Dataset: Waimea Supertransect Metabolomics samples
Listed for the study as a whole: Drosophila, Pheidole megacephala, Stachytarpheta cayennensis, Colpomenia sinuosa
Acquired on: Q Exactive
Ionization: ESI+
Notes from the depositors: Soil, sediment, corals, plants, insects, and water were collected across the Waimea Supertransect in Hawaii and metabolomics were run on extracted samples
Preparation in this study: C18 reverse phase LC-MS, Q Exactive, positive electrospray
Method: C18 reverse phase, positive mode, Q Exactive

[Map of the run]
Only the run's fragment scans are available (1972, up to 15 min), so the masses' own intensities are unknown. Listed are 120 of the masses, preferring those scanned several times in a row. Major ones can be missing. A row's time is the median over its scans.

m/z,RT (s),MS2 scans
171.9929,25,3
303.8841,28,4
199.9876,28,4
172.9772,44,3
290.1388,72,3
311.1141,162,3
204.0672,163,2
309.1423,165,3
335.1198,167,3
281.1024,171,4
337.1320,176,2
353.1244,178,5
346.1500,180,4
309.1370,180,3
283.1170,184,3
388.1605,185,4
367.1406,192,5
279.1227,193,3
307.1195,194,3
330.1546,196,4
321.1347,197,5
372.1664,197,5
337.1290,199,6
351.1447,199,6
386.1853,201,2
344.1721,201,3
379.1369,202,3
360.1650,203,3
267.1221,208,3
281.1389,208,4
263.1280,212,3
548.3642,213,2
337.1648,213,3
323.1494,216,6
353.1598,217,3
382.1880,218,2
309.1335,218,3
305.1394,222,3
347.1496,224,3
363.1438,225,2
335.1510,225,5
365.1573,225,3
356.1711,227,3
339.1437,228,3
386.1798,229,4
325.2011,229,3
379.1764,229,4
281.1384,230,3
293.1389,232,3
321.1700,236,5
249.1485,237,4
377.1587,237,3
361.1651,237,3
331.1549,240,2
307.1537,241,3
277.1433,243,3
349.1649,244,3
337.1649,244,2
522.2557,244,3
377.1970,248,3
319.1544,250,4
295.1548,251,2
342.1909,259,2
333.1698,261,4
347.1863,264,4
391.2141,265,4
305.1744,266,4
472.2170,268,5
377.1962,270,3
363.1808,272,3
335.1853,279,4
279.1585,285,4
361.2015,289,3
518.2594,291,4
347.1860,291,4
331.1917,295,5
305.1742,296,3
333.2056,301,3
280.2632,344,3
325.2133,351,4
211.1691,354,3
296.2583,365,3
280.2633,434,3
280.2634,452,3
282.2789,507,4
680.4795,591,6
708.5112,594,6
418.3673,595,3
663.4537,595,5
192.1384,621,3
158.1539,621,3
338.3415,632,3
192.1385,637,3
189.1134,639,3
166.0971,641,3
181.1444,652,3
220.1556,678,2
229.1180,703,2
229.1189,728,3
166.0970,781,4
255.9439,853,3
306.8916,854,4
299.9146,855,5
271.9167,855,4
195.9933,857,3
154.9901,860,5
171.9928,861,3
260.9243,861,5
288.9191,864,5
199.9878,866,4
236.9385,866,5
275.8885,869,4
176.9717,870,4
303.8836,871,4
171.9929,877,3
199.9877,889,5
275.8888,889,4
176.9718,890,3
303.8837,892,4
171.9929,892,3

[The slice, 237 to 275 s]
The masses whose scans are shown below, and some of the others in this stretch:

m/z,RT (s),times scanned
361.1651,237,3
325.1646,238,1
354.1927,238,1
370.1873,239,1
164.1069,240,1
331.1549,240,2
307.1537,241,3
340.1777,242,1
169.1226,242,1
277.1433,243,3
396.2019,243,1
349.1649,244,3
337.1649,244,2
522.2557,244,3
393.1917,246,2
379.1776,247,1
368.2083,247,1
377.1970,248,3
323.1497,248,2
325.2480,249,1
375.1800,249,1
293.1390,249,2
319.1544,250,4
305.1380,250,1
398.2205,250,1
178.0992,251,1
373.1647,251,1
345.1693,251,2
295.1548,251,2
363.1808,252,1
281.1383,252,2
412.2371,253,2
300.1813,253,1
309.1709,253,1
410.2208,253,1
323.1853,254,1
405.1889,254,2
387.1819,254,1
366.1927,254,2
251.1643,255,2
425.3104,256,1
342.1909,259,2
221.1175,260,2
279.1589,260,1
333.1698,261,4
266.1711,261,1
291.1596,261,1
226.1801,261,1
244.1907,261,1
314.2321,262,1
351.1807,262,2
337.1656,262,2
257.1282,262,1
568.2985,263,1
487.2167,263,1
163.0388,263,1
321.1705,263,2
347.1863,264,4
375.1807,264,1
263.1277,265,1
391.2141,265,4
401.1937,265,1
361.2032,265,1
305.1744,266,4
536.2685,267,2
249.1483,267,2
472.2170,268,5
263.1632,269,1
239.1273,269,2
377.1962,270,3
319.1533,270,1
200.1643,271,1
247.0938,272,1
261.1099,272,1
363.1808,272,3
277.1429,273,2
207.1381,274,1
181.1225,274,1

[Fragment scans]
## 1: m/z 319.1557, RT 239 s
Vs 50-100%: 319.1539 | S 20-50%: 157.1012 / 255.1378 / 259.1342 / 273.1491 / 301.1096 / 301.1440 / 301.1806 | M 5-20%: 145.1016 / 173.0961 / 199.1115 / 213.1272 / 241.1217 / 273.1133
Composition C18H23O5+; not identified further. Possibly formed in the source. Estimated probability 1.00.
Fragment ions:
  145.1016 C11H13+
  157.1012 C12H13+
  173.0961 C12H13O+
  199.1115 C14H15O+
  213.1272 C15H17O+
  241.1217 C16H17O2+ (C2H6O3 lost)
  255.1378 C17H19O2+ (CH2O2 + H2O lost)
  259.1342 C16H19O3+ (C2H4O2 lost)
  273.1133 C16H17O4+ (C2H6O lost)
  273.1491 C17H21O3+ (CH2O2 lost)
  301.1440 C18H21O4+ (H2O lost)
  319.1539 C18H23O5+ precursor

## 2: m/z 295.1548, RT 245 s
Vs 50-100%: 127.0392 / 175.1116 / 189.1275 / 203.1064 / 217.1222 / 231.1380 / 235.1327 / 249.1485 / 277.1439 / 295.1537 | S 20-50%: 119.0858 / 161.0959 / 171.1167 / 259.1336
Likely formula C16H22O5 ([M+H]+, ion C16H23O5+). Estimated probability 0.87.
Fragment ions:
  119.0858 C9H11+
  127.0392 C6H7O3+
  161.0959 C11H13O+
  171.1167 C13H15+
  175.1116 C12H15O+
  189.1275 C13H17O+
  203.1064 C13H15O2+ (C3H8O3 lost)
  217.1222 C14H17O2+ (C2H6O3 lost)
  231.1380 C15H19O2+ (CH2O2 + H2O lost)
  235.1327 C14H19O3+ (C2H4O2 lost)
  249.1485 C15H21O3+ (CH2O2 lost)
  259.1336 C16H19O3+ (2 H2O lost)
  277.1439 C16H21O4+ (H2O lost)
  295.1537 C16H23O5+ precursor

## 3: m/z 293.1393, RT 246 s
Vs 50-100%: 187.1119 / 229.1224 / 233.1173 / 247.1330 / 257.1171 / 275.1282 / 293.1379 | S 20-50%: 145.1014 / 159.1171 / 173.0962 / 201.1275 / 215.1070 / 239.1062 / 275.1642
Composition C16H21O5+; not identified further. Estimated probability 1.00.
Fragment ions:
  145.1014 C11H13+
  159.1171 C12H15+
  173.0962 C12H13O+
  187.1119 C13H15O+
  201.1275 C14H17O+ (C2H4O4 lost)
  215.1070 C14H15O2+ (C2H6O3 lost)
  229.1224 C15H17O2+ (CH2O2 + H2O lost)
  233.1173 C14H17O3+ (C2H4O2 lost)
  239.1062 C16H15O2+ (3 H2O lost)
  247.1330 C15H19O3+ (CH2O2 lost)
  257.1171 C16H17O3+ (2 H2O lost)
  275.1282 C16H19O4+ (H2O lost)
  293.1379 C16H21O5+ precursor

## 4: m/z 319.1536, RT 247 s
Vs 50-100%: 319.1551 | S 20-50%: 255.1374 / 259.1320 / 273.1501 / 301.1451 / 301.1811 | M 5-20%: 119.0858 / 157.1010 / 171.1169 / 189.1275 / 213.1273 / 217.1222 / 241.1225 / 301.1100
Composition C18H23O5+; not identified further. Estimated probability 1.00.
Fragment ions:
  119.0858 C9H11+
  157.1010 C12H13+
  171.1169 C13H15+
  189.1275 C13H17O+
  213.1273 C15H17O+
  217.1222 C14H17O2+
  241.1225 C16H17O2+ (C2H6O3 lost)
  255.1374 C17H19O2+ (CH2O2 + H2O lost)
  273.1501 C17H21O3+ (CH2O2 lost)
  301.1451 C18H21O4+ (H2O lost)
  319.1551 C18H23O5+ precursor

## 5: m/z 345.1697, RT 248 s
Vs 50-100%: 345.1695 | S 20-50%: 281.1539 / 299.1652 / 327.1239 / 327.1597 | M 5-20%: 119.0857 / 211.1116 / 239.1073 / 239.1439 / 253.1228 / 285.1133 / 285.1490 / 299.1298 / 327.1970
Composition C20H25O5+; not identified further. Estimated probability 1.00.
Fragment ions:
  119.0857 C9H11+
  211.1116 C15H15O+
  239.1073 C16H15O2+
  239.1439 C17H19O+
  253.1228 C17H17O2+ (C3H8O3 lost)
  281.1539 C19H21O2+ (CH2O2 + H2O lost)
  285.1133 C17H17O4+ (C3H8O lost)
  285.1490 C18H21O3+ (C2H4O2 lost)
  299.1298 C18H19O4+ (C2H6O lost)
  299.1652 C19H23O3+ (CH2O2 lost)
  327.1597 C20H23O4+ (H2O lost)
  345.1695 C20H25O5+ precursor

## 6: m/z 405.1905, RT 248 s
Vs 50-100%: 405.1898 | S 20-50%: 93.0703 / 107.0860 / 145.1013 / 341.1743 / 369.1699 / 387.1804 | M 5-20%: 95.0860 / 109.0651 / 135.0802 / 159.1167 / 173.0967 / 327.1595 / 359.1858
Likely formula C22H28O7 ([M+H]+, ion C22H29O7+). Estimated probability 0.90.
Fragment ions:
  93.0703 C7H9+
  95.0860 C7H11+
  107.0860 C8H11+
  109.0651 C7H9O+
  135.0802 C9H11O+
  145.1013 C11H13+
  159.1167 C12H15+
  173.0967 C12H13O+
  327.1595 C20H23O4+ (C2H6O3 lost)
  341.1743 C21H25O4+ (CH2O2 + H2O lost)
  359.1858 C21H27O5+ (CH2O2 lost)
  369.1699 C22H25O5+ (2 H2O lost)
  387.1804 C22H27O6+ (H2O lost)
  405.1898 C22H29O7+ precursor

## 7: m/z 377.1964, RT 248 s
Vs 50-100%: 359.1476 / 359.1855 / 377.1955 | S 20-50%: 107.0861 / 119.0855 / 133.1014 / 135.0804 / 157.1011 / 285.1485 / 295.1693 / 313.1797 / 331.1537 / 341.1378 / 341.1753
Composition C21H29O6+; not identified further. Estimated probability 1.00.
Fragment ions:
  107.0861 C8H11+
  119.0855 C9H11+
  133.1014 C10H13+
  135.0804 C9H11O+
  157.1011 C12H13+
  285.1485 C18H21O3+ (C3H8O3 lost)
  295.1693 C20H23O2+
  313.1797 C20H25O3+ (CH2O2 + H2O lost)
  331.1537 C19H23O5+ (C2H6O lost)
  341.1753 C21H25O4+ (2 H2O lost)
  359.1855 C21H27O5+ (H2O lost)
  377.1955 C21H29O6+ precursor

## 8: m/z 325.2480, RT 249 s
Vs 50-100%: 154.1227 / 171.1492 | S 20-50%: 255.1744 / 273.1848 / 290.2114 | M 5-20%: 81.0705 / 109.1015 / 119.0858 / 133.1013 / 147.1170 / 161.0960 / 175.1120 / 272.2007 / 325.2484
Likely formula C18H32N2O3 ([M+H]+, ion C18H33N2O3+). A better scan would help confirm this. Estimated probability 0.77.
Fragment ions:
  81.0705 C6H9+
  109.1015 C8H13+
  119.0858 C9H11+
  133.1013 C10H13+
  147.1170 C11H15+
  154.1227 C9H16NO+
  161.0960 C11H13O+
  171.1492 C9H19N2O+
  175.1120 C12H15O+
  272.2007 C18H26NO+ (2 H2O + NH3 lost)
  290.2114 C18H28NO2+ (H2O + NH3 lost)
  325.2484 C18H33N2O3+ precursor

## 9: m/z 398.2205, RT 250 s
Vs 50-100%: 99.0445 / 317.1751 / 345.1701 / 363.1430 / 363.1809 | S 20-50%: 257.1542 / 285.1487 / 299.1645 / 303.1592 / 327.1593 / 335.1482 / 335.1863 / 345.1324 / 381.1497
Low-mass fragments fit 99.0445 C5H7O2+.

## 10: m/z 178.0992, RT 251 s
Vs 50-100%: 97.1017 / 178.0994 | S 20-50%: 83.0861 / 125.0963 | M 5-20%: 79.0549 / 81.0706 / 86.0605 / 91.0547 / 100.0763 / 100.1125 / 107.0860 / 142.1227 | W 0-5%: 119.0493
Tentatively 8-chlorooctanamide, NC(=O)CCCCCCCCl (C8H16ClNO, [M+H]+). Estimated probability 0.64. Class: Fatty Acyls.
Fragment ions:
  79.0549 C6H7+
  81.0706 C6H9+
  83.0861 C6H11+ (C2H6ClNO lost)
  86.0605 C4H8NO+ (C4H9Cl lost)
  97.1017 C7H13+ (CH4ClNO lost)
  100.0763 C5H10NO+ (C3H7Cl lost)
  100.1125 C6H14N+ (C2H3ClO lost)
  142.1227 C8H16NO+ (HCl lost)
  178.0994 C8H17ClNO+ precursor
Possible structures for C8H16ClNO [M+H]+ (probability):
  0.64 8-chlorooctanamide, NC(=O)CCCCCCCCl
  0.36 other

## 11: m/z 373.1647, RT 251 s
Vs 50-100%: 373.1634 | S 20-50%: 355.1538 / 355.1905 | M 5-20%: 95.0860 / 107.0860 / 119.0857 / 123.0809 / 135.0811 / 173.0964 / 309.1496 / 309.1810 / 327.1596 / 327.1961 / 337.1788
Ion formula probably C19H26NaO6+. Estimated probability 0.77.
Fragment ions:
  95.0860 C7H11+
  107.0860 C8H11+
  119.0857 C9H11+
  123.0809 C8H11O+
  135.0811 C9H11O+
  173.0964 C12H13O+
  355.1538 C19H24NaO5+ (H2O lost)
  373.1634 C19H26NaO6+ precursor

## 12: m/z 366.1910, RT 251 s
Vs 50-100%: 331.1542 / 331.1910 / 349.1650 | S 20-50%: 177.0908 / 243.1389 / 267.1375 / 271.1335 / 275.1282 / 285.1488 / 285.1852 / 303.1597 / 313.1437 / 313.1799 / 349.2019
Likely formula C19H24O6 ([M+NH4]+, ion C19H28NO6+). Estimated probability 0.94.
Fragment ions:
  177.0908 C11H13O2+
  243.1389 C16H19O2+
  267.1375 C18H19O2+
  271.1335 C17H19O3+
  275.1282 C16H19O4+ (C3H9NO2 lost)
  285.1488 C18H21O3+
  303.1597 C18H23O4+ (CH5NO2 lost)
  313.1437 C19H21O4+ (2 H2O + NH3 lost)
  331.1542 C19H23O5+ (H2O + NH3 lost)
  349.1650 C19H25O6+ (NH3 lost)

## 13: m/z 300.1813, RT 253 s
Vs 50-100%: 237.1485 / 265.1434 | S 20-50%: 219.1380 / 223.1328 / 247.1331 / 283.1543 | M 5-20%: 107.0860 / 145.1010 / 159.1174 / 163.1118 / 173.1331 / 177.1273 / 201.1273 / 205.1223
Likely formula C15H22O5 ([M+NH4]+, ion C15H26NO5+). Estimated probability 0.95.
Fragment ions:
  107.0860 C8H11+
  145.1010 C11H13+
  159.1174 C12H15+
  163.1118 C11H15O+
  173.1331 C13H17+
  177.1273 C12H17O+
  201.1273 C14H17O+
  205.1223 C13H17O2+
  219.1380 C14H19O2+
  223.1328 C13H19O3+ (C2H7NO2 lost)
  237.1485 C14H21O3+ (CH5NO2 lost)
  247.1331 C15H19O3+ (2 H2O + NH3 lost)
  265.1434 C15H21O4+ (H2O + NH3 lost)
  283.1543 C15H23O5+ (NH3 lost)

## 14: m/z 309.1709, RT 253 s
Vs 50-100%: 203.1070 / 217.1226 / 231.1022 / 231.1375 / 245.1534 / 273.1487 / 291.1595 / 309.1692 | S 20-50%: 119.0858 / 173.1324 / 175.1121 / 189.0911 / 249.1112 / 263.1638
Composition C17H25O5+; not identified further. A better scan would help confirm this. Estimated probability 0.98.
Fragment ions:
  119.0858 C9H11+
  173.1324 C13H17+
  175.1121 C12H15O+
  189.0911 C12H13O2+
  203.1070 C13H15O2+
  217.1226 C14H17O2+ (C3H8O3 lost)
  231.1022 C14H15O3+
  231.1375 C15H19O2+ (C2H6O3 lost)
  245.1534 C16H21O2+ (CH2O2 + H2O lost)
  263.1638 C16H23O3+ (CH2O2 lost)
  273.1487 C17H21O3+ (2 H2O lost)
  291.1595 C17H23O4+ (H2O lost)
  309.1692 C17H25O5+ precursor

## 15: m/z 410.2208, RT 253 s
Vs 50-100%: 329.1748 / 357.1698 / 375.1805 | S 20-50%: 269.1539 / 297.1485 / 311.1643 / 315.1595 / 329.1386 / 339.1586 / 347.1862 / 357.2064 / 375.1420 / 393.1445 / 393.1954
Mass differences fit NH3 to 393.1954.

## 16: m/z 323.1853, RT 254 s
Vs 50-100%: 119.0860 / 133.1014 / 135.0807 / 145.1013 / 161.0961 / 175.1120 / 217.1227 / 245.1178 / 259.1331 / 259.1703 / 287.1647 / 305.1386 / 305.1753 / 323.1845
Likely formula C18H26O5 ([M+H]+, ion C18H27O5+). Estimated probability 0.84.
Fragment ions:
  119.0860 C9H11+
  133.1014 C10H13+
  135.0807 C9H11O+
  145.1013 C11H13+
  161.0961 C11H13O+
  175.1120 C12H15O+
  217.1227 C14H17O2+
  245.1178 C15H17O3+
  259.1331 C16H19O3+
  259.1703 C17H23O2+ (CH2O2 + H2O lost)
  287.1647 C18H23O3+ (2 H2O lost)
  305.1753 C18H25O4+ (H2O lost)
  323.1845 C18H27O5+ precursor
Possible structures for C18H26O5 [M+H]+ (probability):
  0.30 CC=CCC1C(=O)OC2OC3(C)CCC4C(C)CCC1C24OO3
  0.13 C=CCC1(C)C(=O)OC2OC3(C)CCC4C(C)CCC1C24OO3
  0.08 C=C1COC2OC3OC4(C)CCC5C(C)CCC(C12C)C35OO4
  0.49 other

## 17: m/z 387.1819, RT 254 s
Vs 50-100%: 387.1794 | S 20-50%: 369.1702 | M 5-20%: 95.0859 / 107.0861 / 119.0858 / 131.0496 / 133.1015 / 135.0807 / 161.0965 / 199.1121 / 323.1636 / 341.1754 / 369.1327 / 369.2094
Ion formula probably C22H27O6+. A better scan would help confirm this. Estimated probability 0.73.
Fragment ions:
  95.0859 C7H11+
  107.0861 C8H11+
  119.0858 C9H11+
  131.0496 C9H7O+
  133.1015 C10H13+
  135.0807 C9H11O+
  161.0965 C11H13O+
  199.1121 C14H15O+
  323.1636 C21H23O3+ (CH2O2 + H2O lost)
  341.1754 C21H25O4+ (CH2O2 lost)
  369.1702 C22H25O5+ (H2O lost)
  387.1794 C22H27O6+ precursor

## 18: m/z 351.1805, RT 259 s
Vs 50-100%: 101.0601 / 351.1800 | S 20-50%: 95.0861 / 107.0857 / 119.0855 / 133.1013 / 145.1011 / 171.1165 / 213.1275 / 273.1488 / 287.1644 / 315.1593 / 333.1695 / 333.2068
Likely formula C19H26O6 ([M+H]+, ion C19H27O6+). Estimated probability 0.88.
Fragment ions:
  95.0861 C7H11+
  101.0601 C5H9O2+
  107.0857 C8H11+
  119.0855 C9H11+
  133.1013 C10H13+
  145.1011 C11H13+
  171.1165 C13H15+
  213.1275 C15H17O+
  273.1488 C17H21O3+ (C2H6O3 lost)
  287.1644 C18H23O3+ (CH2O2 + H2O lost)
  315.1593 C19H23O4+ (2 H2O lost)
  333.1695 C19H25O5+ (H2O lost)
  351.1800 C19H27O6+ precursor

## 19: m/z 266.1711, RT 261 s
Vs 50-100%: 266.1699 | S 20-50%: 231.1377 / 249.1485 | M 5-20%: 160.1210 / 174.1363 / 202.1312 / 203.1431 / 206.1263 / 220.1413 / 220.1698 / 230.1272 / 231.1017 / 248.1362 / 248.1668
No annotation.

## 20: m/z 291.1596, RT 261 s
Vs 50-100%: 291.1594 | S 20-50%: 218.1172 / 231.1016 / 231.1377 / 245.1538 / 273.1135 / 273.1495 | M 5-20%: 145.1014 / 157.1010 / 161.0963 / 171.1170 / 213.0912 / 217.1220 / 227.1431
Composition C17H23O4+; not identified further. Estimated probability 1.00.
Fragment ions:
  145.1014 C11H13+
  157.1010 C12H13+
  161.0963 C11H13O+
  171.1170 C13H15+
  213.0912 C14H13O2+
  217.1220 C14H17O2+ (C3H6O2 lost)
  227.1431 C16H19O+ (CH2O2 + H2O lost)
  231.1016 C14H15O3+ (C3H8O lost)
  231.1377 C15H19O2+ (C2H4O2 lost)
  245.1538 C16H21O2+ (CH2O2 lost)
  273.1495 C17H21O3+ (H2O lost)
  291.1594 C17H23O4+ precursor

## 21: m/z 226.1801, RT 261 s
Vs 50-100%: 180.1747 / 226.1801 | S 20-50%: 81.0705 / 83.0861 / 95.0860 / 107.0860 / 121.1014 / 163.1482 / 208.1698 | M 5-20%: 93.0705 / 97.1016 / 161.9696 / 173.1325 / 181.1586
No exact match. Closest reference: Brassylic acid, O=C(O)CCCCCCCCCCCC(=O)O ([M+H-H2O]+ 227.1642), shifted by -0.9840 (+HN -O). Ion formula C13H24NO2+. Treat the relationship as a lead only.
Fragment ions:
  81.0705 C6H9+
  83.0861 C6H11+
  93.0705 C7H9+
  95.0860 C7H11+
  97.1016 C7H13+
  107.0860 C8H11+
  121.1014 C9H13+
  163.1482 C12H19+ (CH5NO2 lost)
  173.1325 C13H17+ (2 H2O + NH3 lost)
  180.1747 C12H22N+ (CH2O2 lost)
  181.1586 C12H21O+ (CH3NO lost)
  208.1698 C13H22NO+ (H2O lost)
  226.1801 C13H24NO2+ precursor

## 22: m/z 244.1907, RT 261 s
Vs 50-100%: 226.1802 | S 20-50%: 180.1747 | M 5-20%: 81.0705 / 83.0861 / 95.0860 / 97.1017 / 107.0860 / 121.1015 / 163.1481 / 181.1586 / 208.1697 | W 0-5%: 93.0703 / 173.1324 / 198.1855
Likely formula C13H25NO3 ([M+H]+, ion C13H26NO3+). Estimated probability 0.98. Class: Fatty Acyls.
Fragment ions:
  81.0705 C6H9+
  83.0861 C6H11+
  93.0703 C7H9+
  95.0860 C7H11+
  97.1017 C7H13+
  107.0860 C8H11+
  121.1015 C9H13+
  163.1481 C12H19+
  173.1324 C13H17+
  180.1747 C12H22N+ (CH2O2 + H2O lost)
  181.1586 C12H21O+ (CH5NO2 lost)
  198.1855 C12H24NO+ (CH2O2 lost)
  208.1697 C13H22NO+ (2 H2O lost)
  226.1802 C13H24NO2+ (H2O lost)
Possible structures for C13H25NO3 [M+H]+ (probability):
  0.21 13-amino-13-oxotridecanoic acid, NC(=O)CCCCCCCCCCCC(=O)O (in silico)
  0.79 other

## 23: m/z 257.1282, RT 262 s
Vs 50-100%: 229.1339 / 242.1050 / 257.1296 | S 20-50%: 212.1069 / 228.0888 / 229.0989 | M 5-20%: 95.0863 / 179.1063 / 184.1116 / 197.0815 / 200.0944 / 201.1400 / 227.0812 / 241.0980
Composition C15H17N2O2+; not identified further. Estimated probability 1.00.
Fragment ions:
  95.0863 C7H11+
  179.1063 C11H15O2+ (C4H2N2 lost)
  200.0944 C12H12N2O+•
  201.1400 C13H17N2+ (C2O2 lost)
  212.1069 C14H14NO+ (CH3NO lost)
  227.0812 C13H11N2O2+ (C2H6 lost)
  228.0888 C13H12N2O2+•
  229.0989 C13H13N2O2+ (C2H4 lost)
  229.1339 C14H17N2O+ (CO lost)
  241.0980 C14H13N2O2+ (CH4 lost)
  242.1050 C14H14N2O2+•
  257.1296 C15H17N2O2+ precursor

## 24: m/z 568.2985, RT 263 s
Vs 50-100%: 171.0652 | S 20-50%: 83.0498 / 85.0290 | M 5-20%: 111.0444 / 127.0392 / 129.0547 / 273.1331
Low-mass fragments fit 85.0290 C4H5O2+, 83.0498 C5H7O+.

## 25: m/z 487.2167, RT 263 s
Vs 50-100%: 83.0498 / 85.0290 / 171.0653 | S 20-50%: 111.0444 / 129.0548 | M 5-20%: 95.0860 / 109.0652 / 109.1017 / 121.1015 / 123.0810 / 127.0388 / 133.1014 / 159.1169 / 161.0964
Ion formula probably C23H35O11+. Estimated probability 0.79.
Fragment ions:
  83.0498 C5H7O+
  85.0290 C4H5O2+
  95.0860 C7H11+
  109.0652 C7H9O+
  109.1017 C8H13+
  111.0444 C6H7O2+
  121.1015 C9H13+
  123.0810 C8H11O+
  127.0388 C6H7O3+
  129.0548 C6H9O3+
  133.1014 C10H13+
  159.1169 C12H15+
  161.0964 C11H13O+
  171.0653 C8H11O4+

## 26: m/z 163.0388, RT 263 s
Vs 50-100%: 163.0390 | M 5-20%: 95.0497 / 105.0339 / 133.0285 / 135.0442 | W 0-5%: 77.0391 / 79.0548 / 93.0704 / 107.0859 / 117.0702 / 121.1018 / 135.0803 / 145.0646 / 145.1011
Composition C9H7O3+; not identified further. Estimated probability 1.00.
Fragment ions:
  77.0391 C6H5+ (C3H2O3 lost)
  79.0548 C6H7+ (C3O3 lost)
  105.0339 C7H5O+ (C2H2O2 lost)
  133.0285 C8H5O2+ (CH2O lost)
  135.0442 C8H7O2+ (CO lost)
  163.0390 C9H7O3+ precursor

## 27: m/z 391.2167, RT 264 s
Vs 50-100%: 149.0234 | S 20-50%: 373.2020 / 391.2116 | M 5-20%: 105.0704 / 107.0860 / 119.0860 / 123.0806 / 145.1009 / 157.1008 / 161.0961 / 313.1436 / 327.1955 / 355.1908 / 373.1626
Low-mass fragments fit 157.1008 C12H13+, 145.1009 C11H13+, 119.0860 C9H11+, 107.0860 C8H11+, 105.0704 C8H9+.

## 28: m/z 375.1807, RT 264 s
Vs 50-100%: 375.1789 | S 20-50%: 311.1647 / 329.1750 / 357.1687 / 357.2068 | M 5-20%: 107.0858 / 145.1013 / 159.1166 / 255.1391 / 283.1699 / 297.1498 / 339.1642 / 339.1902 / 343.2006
Mass differences fit CH2O2 to 329.1750, CH2O2 + H2O to 311.1647. Low-mass fragments fit 159.1166 C12H15+, 145.1013 C11H13+, 107.0858 C8H11+.

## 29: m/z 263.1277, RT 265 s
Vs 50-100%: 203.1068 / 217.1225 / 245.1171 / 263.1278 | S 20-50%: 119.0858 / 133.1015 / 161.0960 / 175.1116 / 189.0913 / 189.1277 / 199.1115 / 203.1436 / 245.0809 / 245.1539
Composition C15H19O4+; not identified further. Estimated probability 1.00.
Fragment ions:
  119.0858 C9H11+
  133.1015 C10H13+
  161.0960 C11H13O+
  175.1116 C12H15O+ (C3H4O3 lost)
  189.0913 C12H13O2+ (C3H6O2 lost)
  189.1277 C13H17O+ (C2H2O3 lost)
  199.1115 C14H15O+ (CH2O2 + H2O lost)
  203.1068 C13H15O2+ (C2H4O2 lost)
  217.1225 C14H17O2+ (CH2O2 lost)
  245.1171 C15H17O3+ (H2O lost)
  263.1278 C15H19O4+ precursor

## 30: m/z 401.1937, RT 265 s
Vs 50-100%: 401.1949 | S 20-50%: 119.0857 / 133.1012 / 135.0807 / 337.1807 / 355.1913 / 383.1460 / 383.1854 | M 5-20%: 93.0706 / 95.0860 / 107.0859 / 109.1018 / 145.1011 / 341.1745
Ion formula probably C21H30NaO6+. Estimated probability 0.58.
Fragment ions:
  93.0706 C7H9+
  95.0860 C7H11+
  107.0859 C8H11+
  109.1018 C8H13+
  119.0857 C9H11+
  133.1012 C10H13+
  135.0807 C9H11O+
  145.1011 C11H13+
  341.1745 C19H26NaO4+ (C2H4O2 lost)
  383.1854 C21H28NaO5+ (H2O lost)
  401.1949 C21H30NaO6+ precursor

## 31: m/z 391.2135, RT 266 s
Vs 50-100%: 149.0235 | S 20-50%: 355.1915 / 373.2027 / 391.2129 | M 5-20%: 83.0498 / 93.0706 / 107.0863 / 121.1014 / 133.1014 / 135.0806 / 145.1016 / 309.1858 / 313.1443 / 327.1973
Ion formula probably C22H31O6+. A better scan would help confirm this. Estimated probability 0.67.
Fragment ions:
  83.0498 C5H7O+
  93.0706 C7H9+
  107.0863 C8H11+
  121.1014 C9H13+
  133.1014 C10H13+
  135.0806 C9H11O+
  145.1016 C11H13+
  149.0235 C8H5O3+
  309.1858 C21H25O2+
  313.1443 C19H21O4+
  327.1973 C21H27O3+ (CH2O2 + H2O lost)
  355.1915 C22H27O4+ (2 H2O lost)
  373.2027 C22H29O5+ (H2O lost)
  391.2129 C22H31O6+ precursor

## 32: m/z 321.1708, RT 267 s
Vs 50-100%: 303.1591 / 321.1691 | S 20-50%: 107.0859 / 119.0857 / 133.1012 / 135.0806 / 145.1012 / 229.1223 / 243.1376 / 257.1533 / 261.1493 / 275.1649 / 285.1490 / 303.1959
Likely formula C18H24O5 ([M+H]+, ion C18H25O5+). Estimated probability 0.89.
Fragment ions:
  107.0859 C8H11+
  119.0857 C9H11+
  133.1012 C10H13+
  135.0806 C9H11O+
  145.1012 C11H13+
  229.1223 C15H17O2+ (C3H8O3 lost)
  243.1376 C16H19O2+ (C2H6O3 lost)
  257.1533 C17H21O2+ (CH2O2 + H2O lost)
  261.1493 C16H21O3+ (C2H4O2 lost)
  275.1649 C17H23O3+ (CH2O2 lost)
  285.1490 C18H21O3+ (2 H2O lost)
  303.1591 C18H23O4+ (H2O lost)
  321.1691 C18H25O5+ precursor

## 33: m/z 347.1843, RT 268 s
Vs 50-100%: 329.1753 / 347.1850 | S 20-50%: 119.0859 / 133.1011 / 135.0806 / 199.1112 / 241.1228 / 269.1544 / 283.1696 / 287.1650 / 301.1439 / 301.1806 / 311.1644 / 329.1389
Composition C20H27O5+; not identified further. Estimated probability 1.00.
Fragment ions:
  119.0859 C9H11+
  133.1011 C10H13+
  135.0806 C9H11O+
  241.1228 C16H17O2+
  269.1544 C18H21O2+ (C2H6O3 lost)
  283.1696 C19H23O2+ (CH2O2 + H2O lost)
  287.1650 C18H23O3+ (C2H4O2 lost)
  301.1439 C18H21O4+ (C2H6O lost)
  301.1806 C19H25O3+ (CH2O2 lost)
  311.1644 C20H23O3+ (2 H2O lost)
  329.1753 C20H25O4+ (H2O lost)
  347.1850 C20H27O5+ precursor

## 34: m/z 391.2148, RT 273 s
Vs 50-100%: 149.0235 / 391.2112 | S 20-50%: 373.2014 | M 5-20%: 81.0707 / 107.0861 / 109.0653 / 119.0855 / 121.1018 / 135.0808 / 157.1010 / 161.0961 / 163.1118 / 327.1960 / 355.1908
Formula candidates: C21H32N2O3P+ 0.54; C22H32ClN2O2+ 0.27. If right, neutral C21H31N2O3P, [M+H]+. Under C21H32N2O3P+: assigned product ions: 157.1010 C12H13+, 121.1018 C9H13+, 119.0855 C9H11+, 107.0861 C8H11+, 81.0707 C6H9+.

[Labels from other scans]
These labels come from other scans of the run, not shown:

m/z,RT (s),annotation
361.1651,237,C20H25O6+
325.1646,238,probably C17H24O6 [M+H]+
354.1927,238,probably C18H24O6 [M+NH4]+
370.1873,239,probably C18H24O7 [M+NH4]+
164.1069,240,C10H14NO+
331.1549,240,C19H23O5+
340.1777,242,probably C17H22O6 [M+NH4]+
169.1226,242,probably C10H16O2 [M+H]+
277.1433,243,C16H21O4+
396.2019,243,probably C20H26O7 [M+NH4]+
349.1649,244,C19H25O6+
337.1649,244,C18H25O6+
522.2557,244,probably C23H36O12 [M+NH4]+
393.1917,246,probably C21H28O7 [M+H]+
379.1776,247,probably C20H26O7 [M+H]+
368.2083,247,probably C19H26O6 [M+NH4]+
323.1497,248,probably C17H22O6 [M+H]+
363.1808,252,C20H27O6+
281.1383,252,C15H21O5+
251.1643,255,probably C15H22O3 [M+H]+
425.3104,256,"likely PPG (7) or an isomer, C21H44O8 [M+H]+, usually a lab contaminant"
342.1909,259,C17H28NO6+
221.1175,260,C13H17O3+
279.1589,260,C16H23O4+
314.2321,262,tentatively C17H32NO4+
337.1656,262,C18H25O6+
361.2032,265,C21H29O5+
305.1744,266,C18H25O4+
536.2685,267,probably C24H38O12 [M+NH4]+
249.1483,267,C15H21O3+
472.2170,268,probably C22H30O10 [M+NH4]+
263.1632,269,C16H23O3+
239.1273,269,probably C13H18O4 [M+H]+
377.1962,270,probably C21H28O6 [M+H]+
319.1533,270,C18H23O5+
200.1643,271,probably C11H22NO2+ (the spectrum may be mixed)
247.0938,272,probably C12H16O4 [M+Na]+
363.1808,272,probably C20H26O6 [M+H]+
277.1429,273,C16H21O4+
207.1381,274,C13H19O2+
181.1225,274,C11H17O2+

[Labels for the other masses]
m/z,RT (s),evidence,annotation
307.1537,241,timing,probably [M+H-H2O]+ of the molecule that gives 325.1646 (C17H24O6)
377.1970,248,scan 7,C21H29O6+
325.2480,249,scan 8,probably C18H32N2O3 [M+H]+
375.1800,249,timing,probably [M+H-H2O]+ of the molecule that gives 393.1917 (C21H28O7)
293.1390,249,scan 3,C16H21O5+
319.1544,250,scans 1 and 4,C18H23O5+
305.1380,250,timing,probably [M+H-H2O]+ of the molecule that gives 323.1497 (C17H22O6)
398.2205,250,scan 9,unlabelled
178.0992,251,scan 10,"tentatively 8-chlorooctanamide, C8H16ClNO [M+H]+"
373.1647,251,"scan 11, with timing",probably [M+Na]+ of the molecule that gives 368.2083 (C19H26O6)
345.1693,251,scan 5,C20H25O5+
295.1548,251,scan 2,probably C16H22O5 [M+H]+
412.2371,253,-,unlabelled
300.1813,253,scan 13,probably C15H22O5 [M+NH4]+
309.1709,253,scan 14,probably C17H25O5+
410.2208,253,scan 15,unlabelled
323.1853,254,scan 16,probably C18H26O5 [M+H]+
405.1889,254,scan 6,probably C22H28O7 [M+H]+
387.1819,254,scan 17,tentatively C22H27O6+
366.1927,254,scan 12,probably C19H24O6 [M+NH4]+
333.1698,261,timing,probably [M+H-H2O]+ of the molecule that gives 351.1807 (C19H26O6)
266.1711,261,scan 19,unlabelled
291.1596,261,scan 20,C17H23O4+
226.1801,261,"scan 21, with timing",probably [M+H-H2O]+ of the molecule that gives 244.1907 (C13H25NO3)
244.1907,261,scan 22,probably C13H25NO3 [M+H]+
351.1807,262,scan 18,probably C19H26O6 [M+H]+
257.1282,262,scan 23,C15H17N2O2+
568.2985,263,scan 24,unlabelled
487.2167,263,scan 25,tentatively C23H35O11+
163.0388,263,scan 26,C9H7O3+
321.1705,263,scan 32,probably C18H24O5 [M+H]+
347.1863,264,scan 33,C20H27O5+
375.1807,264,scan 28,unlabelled
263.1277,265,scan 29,C15H19O4+
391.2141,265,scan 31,tentatively C22H31O6+
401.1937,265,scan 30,tentatively C21H30NaO6+
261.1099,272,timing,probably [M+Na]+ of the molecule that gives 239.1273 (C13H18O4)

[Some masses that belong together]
- At 238 s, 2 masses probably come from one molecule, C17H24O6: 325.1646 [M+H]+ and 307.1537 [M+H-H2O]+.
- At 246 s, 2 masses probably come from one molecule, C21H28O7: 393.1917 [M+H]+ and 375.1800 [M+H-H2O]+.
- At 247 s, 2 masses probably come from one molecule, C19H26O6: 368.2083 [M+NH4]+ and 373.1647 [M+Na]+.
- At 248 s, 2 masses probably come from one molecule, C17H22O6: 323.1497 [M+H]+ and 305.1380 [M+H-H2O]+.
- At 261 s, 2 masses probably come from one molecule, C13H25NO3: 244.1907 [M+H]+ and 226.1801 [M+H-H2O]+.
- At 262 s, 2 masses probably come from one molecule, C19H26O6: 351.1807 [M+H]+ and 333.1698 [M+H-H2O]+.
- At 269 s, 2 masses probably come from one molecule, C13H18O4: 239.1273 [M+H]+ and 261.1099 [M+Na]+.